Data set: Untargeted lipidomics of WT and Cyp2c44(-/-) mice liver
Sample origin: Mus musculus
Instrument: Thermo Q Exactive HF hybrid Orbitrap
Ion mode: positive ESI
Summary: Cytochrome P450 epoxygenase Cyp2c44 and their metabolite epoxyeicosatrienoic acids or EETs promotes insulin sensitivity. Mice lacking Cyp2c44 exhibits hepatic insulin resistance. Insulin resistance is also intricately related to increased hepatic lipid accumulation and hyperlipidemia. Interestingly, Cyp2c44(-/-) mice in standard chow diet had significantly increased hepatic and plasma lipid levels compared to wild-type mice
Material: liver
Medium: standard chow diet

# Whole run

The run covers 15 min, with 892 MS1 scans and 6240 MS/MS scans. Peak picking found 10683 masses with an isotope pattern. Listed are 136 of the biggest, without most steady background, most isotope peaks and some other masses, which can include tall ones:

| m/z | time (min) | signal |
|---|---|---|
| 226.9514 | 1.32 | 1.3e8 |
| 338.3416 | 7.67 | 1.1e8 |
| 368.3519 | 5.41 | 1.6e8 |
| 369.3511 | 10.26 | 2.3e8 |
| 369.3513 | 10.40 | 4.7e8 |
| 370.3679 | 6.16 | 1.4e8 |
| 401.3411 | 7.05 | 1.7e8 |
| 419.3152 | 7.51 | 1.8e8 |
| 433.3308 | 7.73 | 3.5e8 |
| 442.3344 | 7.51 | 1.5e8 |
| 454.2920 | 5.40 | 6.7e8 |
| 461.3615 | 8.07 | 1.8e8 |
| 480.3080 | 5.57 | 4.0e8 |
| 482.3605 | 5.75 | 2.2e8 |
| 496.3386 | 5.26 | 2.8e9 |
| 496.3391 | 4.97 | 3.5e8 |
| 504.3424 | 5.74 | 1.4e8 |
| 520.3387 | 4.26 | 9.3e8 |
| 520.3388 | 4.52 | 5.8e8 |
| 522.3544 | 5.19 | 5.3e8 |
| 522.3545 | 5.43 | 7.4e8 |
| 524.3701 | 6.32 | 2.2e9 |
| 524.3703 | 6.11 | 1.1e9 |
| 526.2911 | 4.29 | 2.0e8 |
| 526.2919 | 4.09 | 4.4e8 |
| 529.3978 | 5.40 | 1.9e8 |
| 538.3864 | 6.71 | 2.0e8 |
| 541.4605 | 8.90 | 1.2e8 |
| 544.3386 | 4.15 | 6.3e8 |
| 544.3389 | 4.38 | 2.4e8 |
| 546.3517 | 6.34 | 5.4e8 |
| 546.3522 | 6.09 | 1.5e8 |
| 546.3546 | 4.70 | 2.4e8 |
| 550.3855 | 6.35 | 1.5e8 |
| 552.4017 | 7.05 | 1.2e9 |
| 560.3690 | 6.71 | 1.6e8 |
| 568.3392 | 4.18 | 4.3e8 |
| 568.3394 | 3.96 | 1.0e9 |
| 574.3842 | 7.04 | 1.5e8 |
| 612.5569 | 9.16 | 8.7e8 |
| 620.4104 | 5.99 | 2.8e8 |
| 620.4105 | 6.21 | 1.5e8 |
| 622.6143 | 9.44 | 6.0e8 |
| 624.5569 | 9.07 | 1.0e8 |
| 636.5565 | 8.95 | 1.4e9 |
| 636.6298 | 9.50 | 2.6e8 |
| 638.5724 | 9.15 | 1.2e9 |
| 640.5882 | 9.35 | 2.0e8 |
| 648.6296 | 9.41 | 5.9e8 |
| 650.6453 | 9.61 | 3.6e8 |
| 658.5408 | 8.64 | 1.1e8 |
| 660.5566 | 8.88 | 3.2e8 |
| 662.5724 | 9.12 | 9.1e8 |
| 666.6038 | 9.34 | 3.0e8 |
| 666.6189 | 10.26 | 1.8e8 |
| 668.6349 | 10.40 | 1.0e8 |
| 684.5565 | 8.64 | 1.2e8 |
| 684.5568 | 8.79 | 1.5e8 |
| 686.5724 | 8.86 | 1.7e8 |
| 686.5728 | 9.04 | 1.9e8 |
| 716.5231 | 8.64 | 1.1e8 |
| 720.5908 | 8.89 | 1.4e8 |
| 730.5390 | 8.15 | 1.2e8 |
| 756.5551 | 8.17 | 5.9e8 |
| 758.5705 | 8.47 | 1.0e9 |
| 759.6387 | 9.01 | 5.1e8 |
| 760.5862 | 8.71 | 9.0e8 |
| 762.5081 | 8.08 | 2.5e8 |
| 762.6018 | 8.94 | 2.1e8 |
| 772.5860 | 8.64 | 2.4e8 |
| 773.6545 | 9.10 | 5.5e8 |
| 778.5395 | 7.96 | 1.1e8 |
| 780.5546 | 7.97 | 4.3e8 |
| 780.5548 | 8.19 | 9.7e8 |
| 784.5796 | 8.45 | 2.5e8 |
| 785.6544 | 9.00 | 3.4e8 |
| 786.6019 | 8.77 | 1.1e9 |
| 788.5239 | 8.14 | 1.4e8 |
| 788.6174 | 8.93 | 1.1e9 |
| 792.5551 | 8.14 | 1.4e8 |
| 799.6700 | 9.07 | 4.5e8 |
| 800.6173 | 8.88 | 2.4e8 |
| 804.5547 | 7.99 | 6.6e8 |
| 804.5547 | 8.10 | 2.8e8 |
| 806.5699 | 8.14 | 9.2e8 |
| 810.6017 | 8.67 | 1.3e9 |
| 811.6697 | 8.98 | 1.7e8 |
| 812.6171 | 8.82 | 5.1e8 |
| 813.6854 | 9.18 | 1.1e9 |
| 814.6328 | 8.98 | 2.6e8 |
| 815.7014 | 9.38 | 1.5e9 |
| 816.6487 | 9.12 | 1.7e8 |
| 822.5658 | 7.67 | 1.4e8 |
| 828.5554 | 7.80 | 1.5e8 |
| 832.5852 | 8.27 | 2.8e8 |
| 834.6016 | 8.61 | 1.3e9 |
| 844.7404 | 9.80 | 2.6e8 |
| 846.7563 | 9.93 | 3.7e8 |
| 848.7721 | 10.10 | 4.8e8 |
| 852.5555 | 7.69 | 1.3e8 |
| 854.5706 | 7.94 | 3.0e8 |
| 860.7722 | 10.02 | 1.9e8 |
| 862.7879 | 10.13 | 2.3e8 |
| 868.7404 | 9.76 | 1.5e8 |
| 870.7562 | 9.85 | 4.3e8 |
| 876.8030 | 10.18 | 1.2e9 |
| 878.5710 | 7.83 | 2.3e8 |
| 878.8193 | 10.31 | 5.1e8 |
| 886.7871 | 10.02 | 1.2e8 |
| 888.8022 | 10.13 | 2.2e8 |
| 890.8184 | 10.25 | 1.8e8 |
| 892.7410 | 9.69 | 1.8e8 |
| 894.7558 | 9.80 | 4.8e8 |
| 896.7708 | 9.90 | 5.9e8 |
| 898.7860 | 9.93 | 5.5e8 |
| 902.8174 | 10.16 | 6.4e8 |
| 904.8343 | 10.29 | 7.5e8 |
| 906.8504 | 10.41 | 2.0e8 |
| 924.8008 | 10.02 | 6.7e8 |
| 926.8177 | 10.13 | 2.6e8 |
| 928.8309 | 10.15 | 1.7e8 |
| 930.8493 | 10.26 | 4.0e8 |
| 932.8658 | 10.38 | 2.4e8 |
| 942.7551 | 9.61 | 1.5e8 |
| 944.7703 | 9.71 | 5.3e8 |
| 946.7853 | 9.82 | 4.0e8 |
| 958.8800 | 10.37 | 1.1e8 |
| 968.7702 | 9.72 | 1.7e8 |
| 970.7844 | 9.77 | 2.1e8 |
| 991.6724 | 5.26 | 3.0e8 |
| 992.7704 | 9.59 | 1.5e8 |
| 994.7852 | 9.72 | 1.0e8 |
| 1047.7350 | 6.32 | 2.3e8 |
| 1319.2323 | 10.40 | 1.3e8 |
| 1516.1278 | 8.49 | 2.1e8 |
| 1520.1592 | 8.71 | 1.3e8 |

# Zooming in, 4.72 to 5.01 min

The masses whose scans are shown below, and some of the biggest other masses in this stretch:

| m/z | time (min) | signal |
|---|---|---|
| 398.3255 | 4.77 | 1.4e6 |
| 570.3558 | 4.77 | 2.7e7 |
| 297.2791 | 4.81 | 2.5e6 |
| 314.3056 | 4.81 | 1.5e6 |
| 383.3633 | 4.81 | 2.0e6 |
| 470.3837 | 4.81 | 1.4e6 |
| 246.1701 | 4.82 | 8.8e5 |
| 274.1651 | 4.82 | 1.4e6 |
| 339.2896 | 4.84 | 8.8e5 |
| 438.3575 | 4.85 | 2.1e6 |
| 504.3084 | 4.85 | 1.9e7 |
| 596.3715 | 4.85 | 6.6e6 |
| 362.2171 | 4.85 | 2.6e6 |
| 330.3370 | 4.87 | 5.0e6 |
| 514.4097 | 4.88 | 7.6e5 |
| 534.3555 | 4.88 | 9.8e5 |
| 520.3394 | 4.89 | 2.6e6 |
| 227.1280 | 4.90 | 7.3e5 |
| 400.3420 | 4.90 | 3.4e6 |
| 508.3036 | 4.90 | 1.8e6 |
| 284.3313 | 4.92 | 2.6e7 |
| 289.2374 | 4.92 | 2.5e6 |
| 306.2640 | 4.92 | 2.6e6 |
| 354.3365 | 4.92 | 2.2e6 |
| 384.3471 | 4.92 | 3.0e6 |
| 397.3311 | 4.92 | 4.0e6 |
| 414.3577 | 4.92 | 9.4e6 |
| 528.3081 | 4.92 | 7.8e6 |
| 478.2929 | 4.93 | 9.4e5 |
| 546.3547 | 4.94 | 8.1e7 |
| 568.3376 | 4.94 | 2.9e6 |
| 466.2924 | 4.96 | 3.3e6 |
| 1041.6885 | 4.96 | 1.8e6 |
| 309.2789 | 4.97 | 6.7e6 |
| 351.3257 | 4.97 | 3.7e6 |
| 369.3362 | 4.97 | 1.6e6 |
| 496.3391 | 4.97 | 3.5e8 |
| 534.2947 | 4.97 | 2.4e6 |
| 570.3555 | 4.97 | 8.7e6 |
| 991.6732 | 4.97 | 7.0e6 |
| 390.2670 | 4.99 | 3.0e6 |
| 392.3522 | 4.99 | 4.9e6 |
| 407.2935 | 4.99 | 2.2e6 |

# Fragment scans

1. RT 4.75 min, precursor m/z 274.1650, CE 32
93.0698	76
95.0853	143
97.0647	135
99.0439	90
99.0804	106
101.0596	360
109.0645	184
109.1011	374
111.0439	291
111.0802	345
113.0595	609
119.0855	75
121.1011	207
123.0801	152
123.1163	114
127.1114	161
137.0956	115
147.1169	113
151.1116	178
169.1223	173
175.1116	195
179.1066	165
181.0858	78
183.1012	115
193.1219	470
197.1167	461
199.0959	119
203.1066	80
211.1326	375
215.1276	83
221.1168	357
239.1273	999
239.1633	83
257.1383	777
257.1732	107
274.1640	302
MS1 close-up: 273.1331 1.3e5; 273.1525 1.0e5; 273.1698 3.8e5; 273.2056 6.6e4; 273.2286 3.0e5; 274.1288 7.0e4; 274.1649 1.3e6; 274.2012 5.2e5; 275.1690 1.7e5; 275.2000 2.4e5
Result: Composition C13H24NO5+; not identified further. Estimated probability 1.00.
Assigned peaks: 93.0698 = C7H9+; 95.0853 = C7H11+; 97.0647 = C6H9O+; 99.0439 = C5H7O2+; 99.0804 = C6H11O+; 101.0596 = C5H9O2+; 109.0645 = C7H9O+; 109.1011 = C8H13+; 111.0439 = C6H7O2+; 111.0802 = C7H11O+; 113.0595 = C6H9O2+; 119.0855 = C9H11+; 127.1114 = C8H15O+; 137.0956 = C9H13O+; 147.1169 = C11H15+; 151.1116 = C10H15O+; 169.1223 = C10H17O2+; 175.1116 = C12H15O+; 179.1066 = C11H15O2+; 181.0858 = C10H13O3+; 183.1012 = C10H15O3+; 193.1219 = C12H17O2+; 197.1167 = C11H17O3+; 199.0959 = C10H15O4+; 203.1066 = C13H15O2+; 211.1326 = C12H19O3+; 215.1276 = C11H19O4+; 221.1168 = C13H17O3+; 239.1273 = C13H19O4+; 257.1383 = C13H21O5+; 274.1640 = C13H24NO5+ precursor

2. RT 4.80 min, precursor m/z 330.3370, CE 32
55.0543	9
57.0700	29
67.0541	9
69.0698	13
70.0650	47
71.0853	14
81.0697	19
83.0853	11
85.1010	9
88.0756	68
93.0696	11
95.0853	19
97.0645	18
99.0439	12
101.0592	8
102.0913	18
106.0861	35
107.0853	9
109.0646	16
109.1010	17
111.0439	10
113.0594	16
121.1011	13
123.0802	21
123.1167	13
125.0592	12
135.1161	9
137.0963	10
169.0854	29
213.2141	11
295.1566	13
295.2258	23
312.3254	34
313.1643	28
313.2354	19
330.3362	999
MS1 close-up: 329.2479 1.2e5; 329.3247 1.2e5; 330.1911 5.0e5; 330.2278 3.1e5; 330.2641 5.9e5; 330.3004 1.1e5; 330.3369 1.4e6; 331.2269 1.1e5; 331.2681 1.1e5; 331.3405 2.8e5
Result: Composition C20H44NO2+; not identified further. Estimated probability 1.00.
Assigned peaks: 55.0543 = C4H7+; 57.0700 = C4H9+; 67.0541 = C5H7+; 69.0698 = C5H9+; 71.0853 = C5H11+; 81.0697 = C6H9+; 83.0853 = C6H11+; 85.1010 = C6H13+; 93.0696 = C7H9+; 95.0853 = C7H11+; 97.0645 = C6H9O+; 101.0592 = C5H9O2+; 107.0853 = C8H11+; 109.1010 = C8H13+; 135.1161 = C10H15+; 312.3254 = C20H42NO+; 330.3362 = C20H44NO2+ precursor

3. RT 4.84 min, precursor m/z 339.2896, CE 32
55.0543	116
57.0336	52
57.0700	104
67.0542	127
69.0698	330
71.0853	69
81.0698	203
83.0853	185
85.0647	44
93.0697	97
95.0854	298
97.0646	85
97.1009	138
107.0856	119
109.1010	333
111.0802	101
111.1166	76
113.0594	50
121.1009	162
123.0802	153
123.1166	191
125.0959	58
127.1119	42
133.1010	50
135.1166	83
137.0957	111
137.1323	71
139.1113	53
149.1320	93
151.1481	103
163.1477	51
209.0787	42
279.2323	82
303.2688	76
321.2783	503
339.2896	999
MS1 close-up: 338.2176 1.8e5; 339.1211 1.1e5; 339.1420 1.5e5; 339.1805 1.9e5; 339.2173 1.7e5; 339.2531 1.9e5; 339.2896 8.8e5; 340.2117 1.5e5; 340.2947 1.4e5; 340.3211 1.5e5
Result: Composition C21H39O3+; not identified further. Estimated probability 1.00. Likely class: Fatty Acyls.
Assigned peaks: 55.0543 = C4H7+; 57.0336 = C3H5O+; 57.0700 = C4H9+; 67.0542 = C5H7+; 69.0698 = C5H9+; 71.0853 = C5H11+; 81.0698 = C6H9+; 83.0853 = C6H11+; 85.0647 = C5H9O+; 93.0697 = C7H9+; 95.0854 = C7H11+; 97.0646 = C6H9O+; 97.1009 = C7H13+; 107.0856 = C8H11+; 109.1010 = C8H13+; 111.0802 = C7H11O+; 111.1166 = C8H15+; 113.0594 = C6H9O2+; 125.0959 = C8H13O+; 127.1119 = C8H15O+; 133.1010 = C10H13+; 135.1166 = C10H15+; 137.0957 = C9H13O+; 137.1323 = C10H17+; 139.1113 = C9H15O+; 149.1320 = C11H17+; 151.1481 = C11H19+; 163.1477 = C12H19+; 279.2323 = C18H31O2+; 303.2688 = C21H35O+; 321.2783 = C21H37O2+; 339.2896 = C21H39O3+ precursor

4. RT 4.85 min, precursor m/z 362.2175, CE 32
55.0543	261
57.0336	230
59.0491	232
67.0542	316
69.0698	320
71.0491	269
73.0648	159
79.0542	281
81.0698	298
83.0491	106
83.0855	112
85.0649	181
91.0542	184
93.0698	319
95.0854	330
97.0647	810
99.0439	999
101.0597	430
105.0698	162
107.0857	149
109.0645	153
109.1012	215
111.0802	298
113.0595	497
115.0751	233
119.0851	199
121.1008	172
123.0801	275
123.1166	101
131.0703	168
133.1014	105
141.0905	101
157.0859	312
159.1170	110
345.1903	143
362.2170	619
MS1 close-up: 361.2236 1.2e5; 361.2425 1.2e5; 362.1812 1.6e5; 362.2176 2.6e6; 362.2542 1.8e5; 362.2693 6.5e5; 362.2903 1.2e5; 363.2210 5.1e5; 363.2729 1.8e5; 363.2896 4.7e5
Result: Ion formula probably C17H32NO7+. Estimated probability 0.55.
Assigned peaks: 55.0543 = C4H7+; 57.0336 = C3H5O+; 59.0491 = C3H7O+; 67.0542 = C5H7+; 69.0698 = C5H9+; 71.0491 = C4H7O+; 73.0648 = C4H9O+; 79.0542 = C6H7+; 81.0698 = C6H9+; 83.0491 = C5H7O+; 83.0855 = C6H11+; 85.0649 = C5H9O+; 91.0542 = C7H7+; 93.0698 = C7H9+; 95.0854 = C7H11+; 97.0647 = C6H9O+; 99.0439 = C5H7O2+; 101.0597 = C5H9O2+; 105.0698 = C8H9+; 107.0857 = C8H11+; 109.0645 = C7H9O+; 109.1012 = C8H13+; 111.0802 = C7H11O+; 113.0595 = C6H9O2+; 115.0751 = C6H11O2+; 119.0851 = C9H11+; 131.0703 = C6H11O3+; 133.1014 = C10H13+; 141.0905 = C8H13O2+; 157.0859 = C8H13O3+; 159.1170 = C12H15+; 345.1903 = C17H29O7+; 362.2170 = C17H32NO7+ precursor

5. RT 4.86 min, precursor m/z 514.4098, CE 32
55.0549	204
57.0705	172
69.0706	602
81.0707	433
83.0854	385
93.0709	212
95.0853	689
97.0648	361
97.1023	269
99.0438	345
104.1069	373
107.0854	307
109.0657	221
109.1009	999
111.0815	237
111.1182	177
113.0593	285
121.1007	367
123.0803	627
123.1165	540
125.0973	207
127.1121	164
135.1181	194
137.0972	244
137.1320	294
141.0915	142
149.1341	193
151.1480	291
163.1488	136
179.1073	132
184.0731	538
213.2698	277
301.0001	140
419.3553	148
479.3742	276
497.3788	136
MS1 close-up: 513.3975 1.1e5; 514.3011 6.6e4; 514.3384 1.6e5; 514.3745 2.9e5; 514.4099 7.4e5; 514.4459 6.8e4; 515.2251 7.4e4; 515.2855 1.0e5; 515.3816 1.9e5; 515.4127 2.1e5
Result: Tentative formulas, best first: C29H56NO6+, score 0.76. If C29H56NO6+: fragments: 479.3742 C29H51O5+, 179.1073 C11H15O2+, 163.1488 C12H19+, 151.1480 C11H19+, 141.0915 C8H13O2+, 137.1320 C10H17+, 127.1121 C8H15O+, 113.0593 C6H9O2+, 109.1009 C8H13+, 107.0854 C8H11+, 99.0438 C5H7O2+, 97.0648 C6H9O+, 95.0853 C7H11+, 83.0854 C6H11+, 81.0707 C6H9+, 69.0706 C5H9+, 57.0705 C4H9+, 55.0549 C4H7+. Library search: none.

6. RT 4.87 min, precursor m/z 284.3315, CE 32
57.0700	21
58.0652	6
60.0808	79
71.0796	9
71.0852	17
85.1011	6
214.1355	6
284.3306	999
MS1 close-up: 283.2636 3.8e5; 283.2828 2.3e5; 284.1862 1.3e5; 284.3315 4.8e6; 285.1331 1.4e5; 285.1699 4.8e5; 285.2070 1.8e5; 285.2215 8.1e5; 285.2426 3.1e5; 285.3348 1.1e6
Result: Likely formula C19H42N ([M]+, ion C19H42N+). Estimated probability 1.00. Likely class: Organonitrogen compounds.
Structure candidates for C19H42N [M]+, most likely first: cetrimonium, CCCCCCCCCCCCCCCC[N+](C)(C)C, p=0.18; other, p=0.82
Assigned peaks: 57.0700 = C4H9+; 58.0652 = C3H8N+; 60.0808 = C3H10N+; 71.0852 = C5H11+; 85.1011 = C6H13+; 284.3306 = C19H42N+ precursor

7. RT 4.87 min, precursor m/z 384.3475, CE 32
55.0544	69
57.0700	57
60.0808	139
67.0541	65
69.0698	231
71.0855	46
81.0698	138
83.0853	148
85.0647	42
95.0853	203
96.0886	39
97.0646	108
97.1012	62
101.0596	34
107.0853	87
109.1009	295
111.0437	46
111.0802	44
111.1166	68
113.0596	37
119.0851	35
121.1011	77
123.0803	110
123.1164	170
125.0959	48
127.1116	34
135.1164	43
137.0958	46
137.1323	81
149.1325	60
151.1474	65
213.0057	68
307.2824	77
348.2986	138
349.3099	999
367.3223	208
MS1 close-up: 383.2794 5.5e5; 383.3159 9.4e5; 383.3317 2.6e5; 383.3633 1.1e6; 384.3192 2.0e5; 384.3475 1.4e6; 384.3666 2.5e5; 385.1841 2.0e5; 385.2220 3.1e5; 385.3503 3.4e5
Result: Composition C23H46NO3+; not identified further. Estimated probability 1.00.
Assigned peaks: 55.0544 = C4H7+; 57.0700 = C4H9+; 67.0541 = C5H7+; 69.0698 = C5H9+; 71.0855 = C5H11+; 81.0698 = C6H9+; 83.0853 = C6H11+; 85.0647 = C5H9O+; 95.0853 = C7H11+; 97.0646 = C6H9O+; 97.1012 = C7H13+; 107.0853 = C8H11+; 109.1009 = C8H13+; 111.0437 = C6H7O2+; 111.0802 = C7H11O+; 111.1166 = C8H15+; 125.0959 = C8H13O+; 135.1164 = C10H15+; 137.0958 = C9H13O+; 137.1323 = C10H17+; 149.1325 = C11H17+; 151.1474 = C11H19+; 349.3099 = C23H41O2+; 367.3223 = C23H43O3+

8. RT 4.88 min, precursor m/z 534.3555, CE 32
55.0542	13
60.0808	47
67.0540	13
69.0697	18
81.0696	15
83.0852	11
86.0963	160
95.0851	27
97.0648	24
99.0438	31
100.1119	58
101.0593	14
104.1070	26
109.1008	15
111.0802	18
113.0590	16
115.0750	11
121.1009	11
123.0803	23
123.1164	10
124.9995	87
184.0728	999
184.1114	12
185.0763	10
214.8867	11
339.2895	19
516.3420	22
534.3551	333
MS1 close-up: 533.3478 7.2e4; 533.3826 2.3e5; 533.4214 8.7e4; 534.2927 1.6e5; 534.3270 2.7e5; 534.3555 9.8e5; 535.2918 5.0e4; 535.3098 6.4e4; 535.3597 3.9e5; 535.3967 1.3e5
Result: LPC 19:2, C27H52NO7P, [M+H]+; lysophosphatidylcholine by its class-specific fragments.
Assigned peaks: 60.0808 = C3H10N+; 86.0963 = C5H12N+; 100.1119 = C6H14N+; 124.9995 = C2H6O4P+; 184.0728 = C5H15NO4P+; 534.3551 = C27H53NO7P+ precursor

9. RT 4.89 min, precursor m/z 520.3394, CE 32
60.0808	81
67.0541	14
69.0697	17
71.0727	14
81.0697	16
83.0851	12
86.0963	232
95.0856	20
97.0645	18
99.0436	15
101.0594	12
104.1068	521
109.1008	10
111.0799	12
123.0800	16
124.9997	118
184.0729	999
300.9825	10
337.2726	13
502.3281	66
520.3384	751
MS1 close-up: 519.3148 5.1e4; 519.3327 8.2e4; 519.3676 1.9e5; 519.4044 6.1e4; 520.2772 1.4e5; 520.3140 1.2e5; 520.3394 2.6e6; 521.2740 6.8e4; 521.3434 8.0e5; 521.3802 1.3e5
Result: Fragments are those of a lysophosphatidylcholine. Mass fits LPC 18:2, C26H50NO7P, as [M+H]+.
Assigned peaks: 60.0808 = C3H10N+; 86.0963 = C5H12N+; 104.1068 = C5H14NO+; 124.9997 = C2H6O4P+; 184.0729 = C5H15NO4P+; 502.3281 = C26H49NO6P+; 520.3384 = C26H51NO7P+ precursor

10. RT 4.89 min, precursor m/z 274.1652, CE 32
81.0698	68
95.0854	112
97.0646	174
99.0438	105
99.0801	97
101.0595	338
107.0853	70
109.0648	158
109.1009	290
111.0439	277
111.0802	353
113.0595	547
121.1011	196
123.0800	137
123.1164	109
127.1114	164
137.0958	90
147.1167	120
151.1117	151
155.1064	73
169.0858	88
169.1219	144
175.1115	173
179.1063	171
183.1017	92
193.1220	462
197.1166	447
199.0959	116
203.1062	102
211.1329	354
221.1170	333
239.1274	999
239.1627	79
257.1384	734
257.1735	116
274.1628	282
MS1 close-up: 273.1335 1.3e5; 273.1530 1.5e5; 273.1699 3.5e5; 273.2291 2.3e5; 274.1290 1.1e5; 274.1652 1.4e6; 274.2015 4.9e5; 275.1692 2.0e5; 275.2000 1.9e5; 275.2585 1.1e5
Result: Composition C13H24NO5+; not identified further. Estimated probability 0.99.
Assigned peaks: 81.0698 = C6H9+; 95.0854 = C7H11+; 97.0646 = C6H9O+; 99.0438 = C5H7O2+; 99.0801 = C6H11O+; 101.0595 = C5H9O2+; 107.0853 = C8H11+; 109.0648 = C7H9O+; 109.1009 = C8H13+; 111.0439 = C6H7O2+; 111.0802 = C7H11O+; 113.0595 = C6H9O2+; 127.1114 = C8H15O+; 137.0958 = C9H13O+; 147.1167 = C11H15+; 151.1117 = C10H15O+; 155.1064 = C9H15O2+; 169.0858 = C9H13O3+; 169.1219 = C10H17O2+; 175.1115 = C12H15O+; 179.1063 = C11H15O2+; 183.1017 = C10H15O3+; 193.1220 = C12H17O2+; 197.1166 = C11H17O3+; 199.0959 = C10H15O4+; 203.1062 = C13H15O2+; 211.1329 = C12H19O3+; 221.1170 = C13H17O3+; 239.1274 = C13H19O4+; 257.1384 = C13H21O5+; 274.1628 = C13H24NO5+ precursor

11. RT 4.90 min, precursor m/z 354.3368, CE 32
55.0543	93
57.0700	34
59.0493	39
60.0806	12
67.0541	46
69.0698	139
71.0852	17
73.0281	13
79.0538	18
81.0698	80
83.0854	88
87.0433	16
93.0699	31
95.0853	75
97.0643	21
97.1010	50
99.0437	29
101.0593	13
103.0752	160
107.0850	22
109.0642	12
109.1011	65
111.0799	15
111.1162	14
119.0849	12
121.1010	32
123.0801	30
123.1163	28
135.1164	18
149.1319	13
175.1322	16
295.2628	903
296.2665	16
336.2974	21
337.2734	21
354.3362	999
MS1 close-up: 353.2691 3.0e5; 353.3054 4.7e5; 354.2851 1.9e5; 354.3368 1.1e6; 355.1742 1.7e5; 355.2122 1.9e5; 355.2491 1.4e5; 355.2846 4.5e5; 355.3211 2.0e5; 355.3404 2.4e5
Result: Likely formula C22H44NO2 ([M]+, ion C22H44NO2+). Estimated probability 0.95.
Assigned peaks: 55.0543 = C4H7+; 59.0493 = C3H7O+; 67.0541 = C5H7+; 69.0698 = C5H9+; 81.0698 = C6H9+; 83.0854 = C6H11+; 95.0853 = C7H11+; 97.1010 = C7H13+; 103.0752 = C5H11O2+; 109.1011 = C8H13+; 295.2628 = C19H35O2+; 354.3362 = C22H44NO2+ precursor

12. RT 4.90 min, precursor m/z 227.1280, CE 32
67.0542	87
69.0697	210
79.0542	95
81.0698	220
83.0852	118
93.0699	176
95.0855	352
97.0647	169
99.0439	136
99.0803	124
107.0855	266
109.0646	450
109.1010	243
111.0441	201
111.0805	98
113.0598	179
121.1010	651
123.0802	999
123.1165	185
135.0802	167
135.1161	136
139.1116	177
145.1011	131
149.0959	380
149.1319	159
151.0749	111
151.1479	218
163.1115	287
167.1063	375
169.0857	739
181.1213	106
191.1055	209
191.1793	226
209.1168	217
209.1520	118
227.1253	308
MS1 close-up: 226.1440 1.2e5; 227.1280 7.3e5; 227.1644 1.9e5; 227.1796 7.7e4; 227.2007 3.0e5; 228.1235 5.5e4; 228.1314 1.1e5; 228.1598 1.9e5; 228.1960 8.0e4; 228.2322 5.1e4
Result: Composition C12H19O4+; not identified further. May be an in-source fragment. Estimated probability 0.99.
Assigned peaks: 67.0542 = C5H7+; 69.0697 = C5H9+; 79.0542 = C6H7+; 81.0698 = C6H9+; 83.0852 = C6H11+; 93.0699 = C7H9+; 95.0855 = C7H11+; 97.0647 = C6H9O+; 99.0439 = C5H7O2+; 99.0803 = C6H11O+; 107.0855 = C8H11+; 109.0646 = C7H9O+; 109.1010 = C8H13+; 111.0441 = C6H7O2+; 111.0805 = C7H11O+; 113.0598 = C6H9O2+; 135.0802 = C9H11O+; 135.1161 = C10H15+; 139.1116 = C9H15O+; 145.1011 = C11H13+; 149.0959 = C10H13O+; 149.1319 = C11H17+; 151.0749 = C9H11O2+; 163.1115 = C11H15O+; 167.1063 = C10H15O2+; 169.0857 = C9H13O3+; 181.1213 = C11H17O2+; 191.1055 = C12H15O2+; 209.1168 = C12H17O3+; 227.1253 = C12H19O4+ precursor

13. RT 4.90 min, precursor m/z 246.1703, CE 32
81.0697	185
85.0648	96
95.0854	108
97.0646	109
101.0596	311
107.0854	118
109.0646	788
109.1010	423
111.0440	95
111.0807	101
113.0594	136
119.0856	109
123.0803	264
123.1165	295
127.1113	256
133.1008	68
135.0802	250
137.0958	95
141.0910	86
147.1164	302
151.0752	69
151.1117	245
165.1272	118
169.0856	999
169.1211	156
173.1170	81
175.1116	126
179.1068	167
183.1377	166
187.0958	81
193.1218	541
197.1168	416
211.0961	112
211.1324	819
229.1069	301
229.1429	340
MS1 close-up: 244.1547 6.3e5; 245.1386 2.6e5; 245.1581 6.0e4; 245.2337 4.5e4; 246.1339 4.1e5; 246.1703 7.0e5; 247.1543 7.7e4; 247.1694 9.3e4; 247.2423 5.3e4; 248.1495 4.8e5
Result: Composition C12H24NO4+; not identified further. Estimated probability 1.00.
Assigned peaks: 81.0697 = C6H9+; 85.0648 = C5H9O+; 95.0854 = C7H11+; 97.0646 = C6H9O+; 101.0596 = C5H9O2+; 107.0854 = C8H11+; 109.0646 = C7H9O+; 109.1010 = C8H13+; 111.0440 = C6H7O2+; 111.0807 = C7H11O+; 113.0594 = C6H9O2+; 119.0856 = C9H11+; 127.1113 = C8H15O+; 133.1008 = C10H13+; 135.0802 = C9H11O+; 137.0958 = C9H13O+; 141.0910 = C8H13O2+; 147.1164 = C11H15+; 151.0752 = C9H11O2+; 151.1117 = C10H15O+; 165.1272 = C11H17O+; 169.0856 = C9H13O3+; 169.1211 = C10H17O2+; 173.1170 = C9H17O3+; 175.1116 = C12H15O+; 179.1068 = C11H15O2+; 183.1377 = C11H19O2+; 187.0958 = C9H15O4+; 193.1218 = C12H17O2+; 197.1168 = C11H17O3+; 211.1324 = C12H19O3+; 229.1429 = C12H21O4+

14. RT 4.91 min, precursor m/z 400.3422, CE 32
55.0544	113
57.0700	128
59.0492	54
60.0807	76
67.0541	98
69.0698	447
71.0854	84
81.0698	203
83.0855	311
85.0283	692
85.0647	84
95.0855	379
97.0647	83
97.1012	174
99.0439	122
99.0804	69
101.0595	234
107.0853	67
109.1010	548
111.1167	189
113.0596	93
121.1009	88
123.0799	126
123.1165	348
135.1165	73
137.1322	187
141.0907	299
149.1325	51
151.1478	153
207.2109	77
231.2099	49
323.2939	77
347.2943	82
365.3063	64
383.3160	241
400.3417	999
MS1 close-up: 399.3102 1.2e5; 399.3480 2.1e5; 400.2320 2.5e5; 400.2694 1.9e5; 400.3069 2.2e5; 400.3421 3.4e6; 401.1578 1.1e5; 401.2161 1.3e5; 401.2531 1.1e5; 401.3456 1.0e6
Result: [M+H]+ of CAR 16:0, C23H45NO4 (rule-based lipid annotation). The spectrum gives chain length, not branching or attachment site.
Assigned peaks: 55.0544 = C4H7+; 57.0700 = C4H9+; 59.0492 = C3H7O+; 60.0807 = C3H10N+; 67.0541 = C5H7+; 69.0698 = C5H9+; 71.0854 = C5H11+; 81.0698 = C6H9+; 83.0855 = C6H11+; 85.0283 = C4H5O2+; 85.0647 = C5H9O+; 95.0855 = C7H11+; 97.0647 = C6H9O+; 97.1012 = C7H13+; 99.0439 = C5H7O2+; 99.0804 = C6H11O+; 101.0595 = C5H9O2+; 107.0853 = C8H11+; 109.1010 = C8H13+; 111.1167 = C8H15+; 113.0596 = C6H9O2+; 135.1165 = C10H15+; 137.1322 = C10H17+; 141.0907 = C8H13O2+; 149.1325 = C11H17+; 151.1478 = C11H19+; 207.2109 = C15H27+; 323.2939 = C21H39O2+; 347.2943 = C23H39O2+; 365.3063 = C23H41O3+; 383.3160 = C23H43O4+; 400.3417 = C23H46NO4+ precursor

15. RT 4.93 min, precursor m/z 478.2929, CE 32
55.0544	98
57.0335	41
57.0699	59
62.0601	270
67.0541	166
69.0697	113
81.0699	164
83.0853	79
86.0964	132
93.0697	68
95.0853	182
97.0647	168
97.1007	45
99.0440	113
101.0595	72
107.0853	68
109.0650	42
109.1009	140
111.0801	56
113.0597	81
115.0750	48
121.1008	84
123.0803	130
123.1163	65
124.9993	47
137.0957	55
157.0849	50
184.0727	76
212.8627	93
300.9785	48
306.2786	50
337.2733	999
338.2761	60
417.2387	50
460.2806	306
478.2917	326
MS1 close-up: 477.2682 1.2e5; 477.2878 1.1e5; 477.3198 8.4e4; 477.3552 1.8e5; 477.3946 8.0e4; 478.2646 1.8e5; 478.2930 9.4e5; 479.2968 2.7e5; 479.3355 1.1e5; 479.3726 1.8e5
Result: Composition C23H45NO7P+; not identified further. Estimated probability 0.98. Likely class: Glycerophospholipids.
Assigned peaks: 55.0544 = C4H7+; 57.0335 = C3H5O+; 57.0699 = C4H9+; 62.0601 = C2H8NO+; 67.0541 = C5H7+; 69.0697 = C5H9+; 81.0699 = C6H9+; 83.0853 = C6H11+; 86.0964 = C5H12N+; 93.0697 = C7H9+; 95.0853 = C7H11+; 97.0647 = C6H9O+; 97.1007 = C7H13+; 99.0440 = C5H7O2+; 101.0595 = C5H9O2+; 107.0853 = C8H11+; 109.0650 = C7H9O+; 109.1009 = C8H13+; 111.0801 = C7H11O+; 113.0597 = C6H9O2+; 115.0750 = C6H11O2+; 124.9993 = C2H6O4P+; 137.0957 = C9H13O+; 157.0849 = C8H13O3+; 184.0727 = C5H15NO4P+; 306.2786 = C20H36NO+; 337.2733 = C21H37O3+; 417.2387 = C21H38O6P+; 460.2806 = C23H43NO6P+; 478.2917 = C23H45NO7P+ precursor

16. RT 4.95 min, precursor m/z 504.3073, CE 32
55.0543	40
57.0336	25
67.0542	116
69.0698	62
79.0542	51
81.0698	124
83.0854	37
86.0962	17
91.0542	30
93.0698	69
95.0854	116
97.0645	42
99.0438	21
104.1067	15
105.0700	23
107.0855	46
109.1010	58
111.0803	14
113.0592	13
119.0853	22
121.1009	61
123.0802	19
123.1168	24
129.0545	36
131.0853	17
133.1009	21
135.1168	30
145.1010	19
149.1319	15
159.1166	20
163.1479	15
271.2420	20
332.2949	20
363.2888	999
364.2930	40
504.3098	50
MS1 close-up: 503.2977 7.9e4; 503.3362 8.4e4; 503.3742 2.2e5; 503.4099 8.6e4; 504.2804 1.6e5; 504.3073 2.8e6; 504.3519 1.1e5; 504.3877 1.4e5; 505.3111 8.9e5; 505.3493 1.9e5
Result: Level 3: LPE 20:3 | C25H46NO7P | [M+H]+. Double-bond position and branching are not determined.
Assigned peaks: 67.0542 = C5H7+; 69.0698 = C5H9+; 79.0542 = C6H7+; 81.0698 = C6H9+; 93.0698 = C7H9+; 95.0854 = C7H11+; 97.0645 = C6H9O+; 107.0855 = C8H11+; 109.1010 = C8H13+; 363.2888 = C23H39O3+; 504.3098 = C25H47NO7P+ precursor

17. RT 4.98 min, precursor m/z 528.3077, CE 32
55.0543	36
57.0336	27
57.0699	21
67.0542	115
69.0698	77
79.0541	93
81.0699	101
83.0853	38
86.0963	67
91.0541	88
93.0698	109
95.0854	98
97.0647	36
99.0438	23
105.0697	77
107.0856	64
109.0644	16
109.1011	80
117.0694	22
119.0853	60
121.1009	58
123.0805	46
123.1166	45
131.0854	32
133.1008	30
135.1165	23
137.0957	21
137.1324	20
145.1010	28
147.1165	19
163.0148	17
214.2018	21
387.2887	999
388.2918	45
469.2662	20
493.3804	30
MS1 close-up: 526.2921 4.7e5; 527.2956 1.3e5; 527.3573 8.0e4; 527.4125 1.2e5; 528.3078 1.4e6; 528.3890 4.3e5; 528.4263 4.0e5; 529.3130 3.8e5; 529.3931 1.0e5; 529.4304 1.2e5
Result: lysophosphatidylethanolamine; LPE 22:5; C27H46NO7P; [M+H]+. Double-bond position and branching are not determined.
Assigned peaks: 67.0542 = C5H7+; 69.0698 = C5H9+; 79.0541 = C6H7+; 81.0699 = C6H9+; 91.0541 = C7H7+; 93.0698 = C7H9+; 95.0854 = C7H11+; 105.0697 = C8H9+; 107.0856 = C8H11+; 109.1011 = C8H13+; 119.0853 = C9H11+; 387.2887 = C25H39O3+

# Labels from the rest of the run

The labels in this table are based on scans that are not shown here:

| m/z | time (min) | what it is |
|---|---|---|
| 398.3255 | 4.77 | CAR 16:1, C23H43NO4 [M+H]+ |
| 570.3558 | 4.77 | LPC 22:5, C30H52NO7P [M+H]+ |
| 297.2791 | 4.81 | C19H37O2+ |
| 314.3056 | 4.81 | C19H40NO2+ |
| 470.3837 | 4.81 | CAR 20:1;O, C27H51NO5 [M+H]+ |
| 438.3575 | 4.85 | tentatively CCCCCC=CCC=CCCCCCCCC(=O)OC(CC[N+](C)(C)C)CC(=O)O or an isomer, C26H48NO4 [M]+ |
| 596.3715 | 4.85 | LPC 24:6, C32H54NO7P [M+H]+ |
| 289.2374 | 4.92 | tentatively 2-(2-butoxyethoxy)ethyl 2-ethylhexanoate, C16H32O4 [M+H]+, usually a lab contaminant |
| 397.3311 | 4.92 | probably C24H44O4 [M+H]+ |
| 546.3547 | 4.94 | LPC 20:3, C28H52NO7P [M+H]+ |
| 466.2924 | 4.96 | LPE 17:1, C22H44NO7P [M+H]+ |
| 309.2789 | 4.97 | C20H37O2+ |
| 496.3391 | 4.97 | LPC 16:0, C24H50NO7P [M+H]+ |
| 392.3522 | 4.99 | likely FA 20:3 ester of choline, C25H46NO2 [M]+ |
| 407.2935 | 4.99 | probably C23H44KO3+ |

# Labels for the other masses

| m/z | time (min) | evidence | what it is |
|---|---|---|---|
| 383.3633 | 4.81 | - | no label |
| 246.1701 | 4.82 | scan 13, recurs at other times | C12H24NO4+ (perhaps background, or a peak's tail) |
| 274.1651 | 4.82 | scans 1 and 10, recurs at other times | C13H24NO5+ (perhaps background, or a peak's tail) |
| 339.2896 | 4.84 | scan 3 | C21H39O3+ |
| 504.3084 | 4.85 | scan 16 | LPE 20:3, C25H46NO7P [M+H]+ |
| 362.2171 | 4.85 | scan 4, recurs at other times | tentatively C17H32NO7+ (perhaps background, or a peak's tail) |
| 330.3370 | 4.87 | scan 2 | C20H44NO2+ |
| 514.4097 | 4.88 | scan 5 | no label |
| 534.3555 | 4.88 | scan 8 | LPC 19:2, C27H52NO7P [M+H]+ |
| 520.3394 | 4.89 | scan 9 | LPC 18:2, C26H50NO7P [M+H]+ |
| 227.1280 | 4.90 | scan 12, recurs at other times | C12H19O4+ (perhaps background, or a peak's tail) |
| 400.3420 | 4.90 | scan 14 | CAR 16:0, C23H45NO4 [M+H]+ |
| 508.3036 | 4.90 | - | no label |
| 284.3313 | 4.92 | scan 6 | probably C19H42N [M]+ |
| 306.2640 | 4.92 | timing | probably [M+NH4]+ of the molecule that gives 289.2374 (tentatively 2-(2-butoxyethoxy)ethyl 2-ethylhexanoate), usually a lab contaminant |
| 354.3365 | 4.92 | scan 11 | probably C22H44NO2 [M]+ |
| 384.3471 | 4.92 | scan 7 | C23H46NO3+ |
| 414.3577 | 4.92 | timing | probably [M+NH4]+ of the molecule that gives 397.3311 (C24H44O4) |
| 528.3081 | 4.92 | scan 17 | LPE 22:5, C27H46NO7P [M+H]+ |
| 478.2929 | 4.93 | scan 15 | C23H45NO7P+ |
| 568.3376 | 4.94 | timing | probably [M+Na]+ of the molecule that gives 546.3547 (LPC 20:3) |
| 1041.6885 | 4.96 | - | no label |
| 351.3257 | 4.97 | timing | probably [M+H-H2O]+ of the molecule that gives 407.2935 (C23H44O3) |
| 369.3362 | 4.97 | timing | probably [M+H]+ of the molecule that gives 407.2935 (C23H44O3) |
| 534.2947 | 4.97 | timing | probably [M+K]+ of the molecule that gives 496.3391 (LPC 16:0) |
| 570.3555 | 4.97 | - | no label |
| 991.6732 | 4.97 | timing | probably [2M+H]+ of the molecule that gives 496.3391 (LPC 16:0) |
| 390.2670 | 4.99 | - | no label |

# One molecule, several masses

- At 4.92 min, 2 masses probably come from one molecule, tentatively 2-(2-butoxyethoxy)ethyl 2-ethylhexanoate (C16H32O4), usually a lab contaminant: 289.2374 [M+H]+ and 306.2640 [M+NH4]+.
- At 4.92 min, 2 masses probably come from one molecule, C24H44O4: 397.3311 [M+H]+ and 414.3577 [M+NH4]+.
- At 4.94 min, 2 masses probably come from one molecule, LPC 20:3 (C28H52NO7P): 546.3547 [M+H]+ and 568.3376 [M+Na]+.
- At 4.97 min, 3 masses probably come from one molecule, LPC 16:0 (C24H50NO7P): 496.3391 [M+H]+, 534.2947 [M+K]+ and 991.6732 [2M+H]+.
- At 4.99 min, 3 masses probably come from one molecule, C23H44O3: 407.2935 [M+K]+, 369.3362 [M+H]+ and 351.3257 [M+H-H2O]+.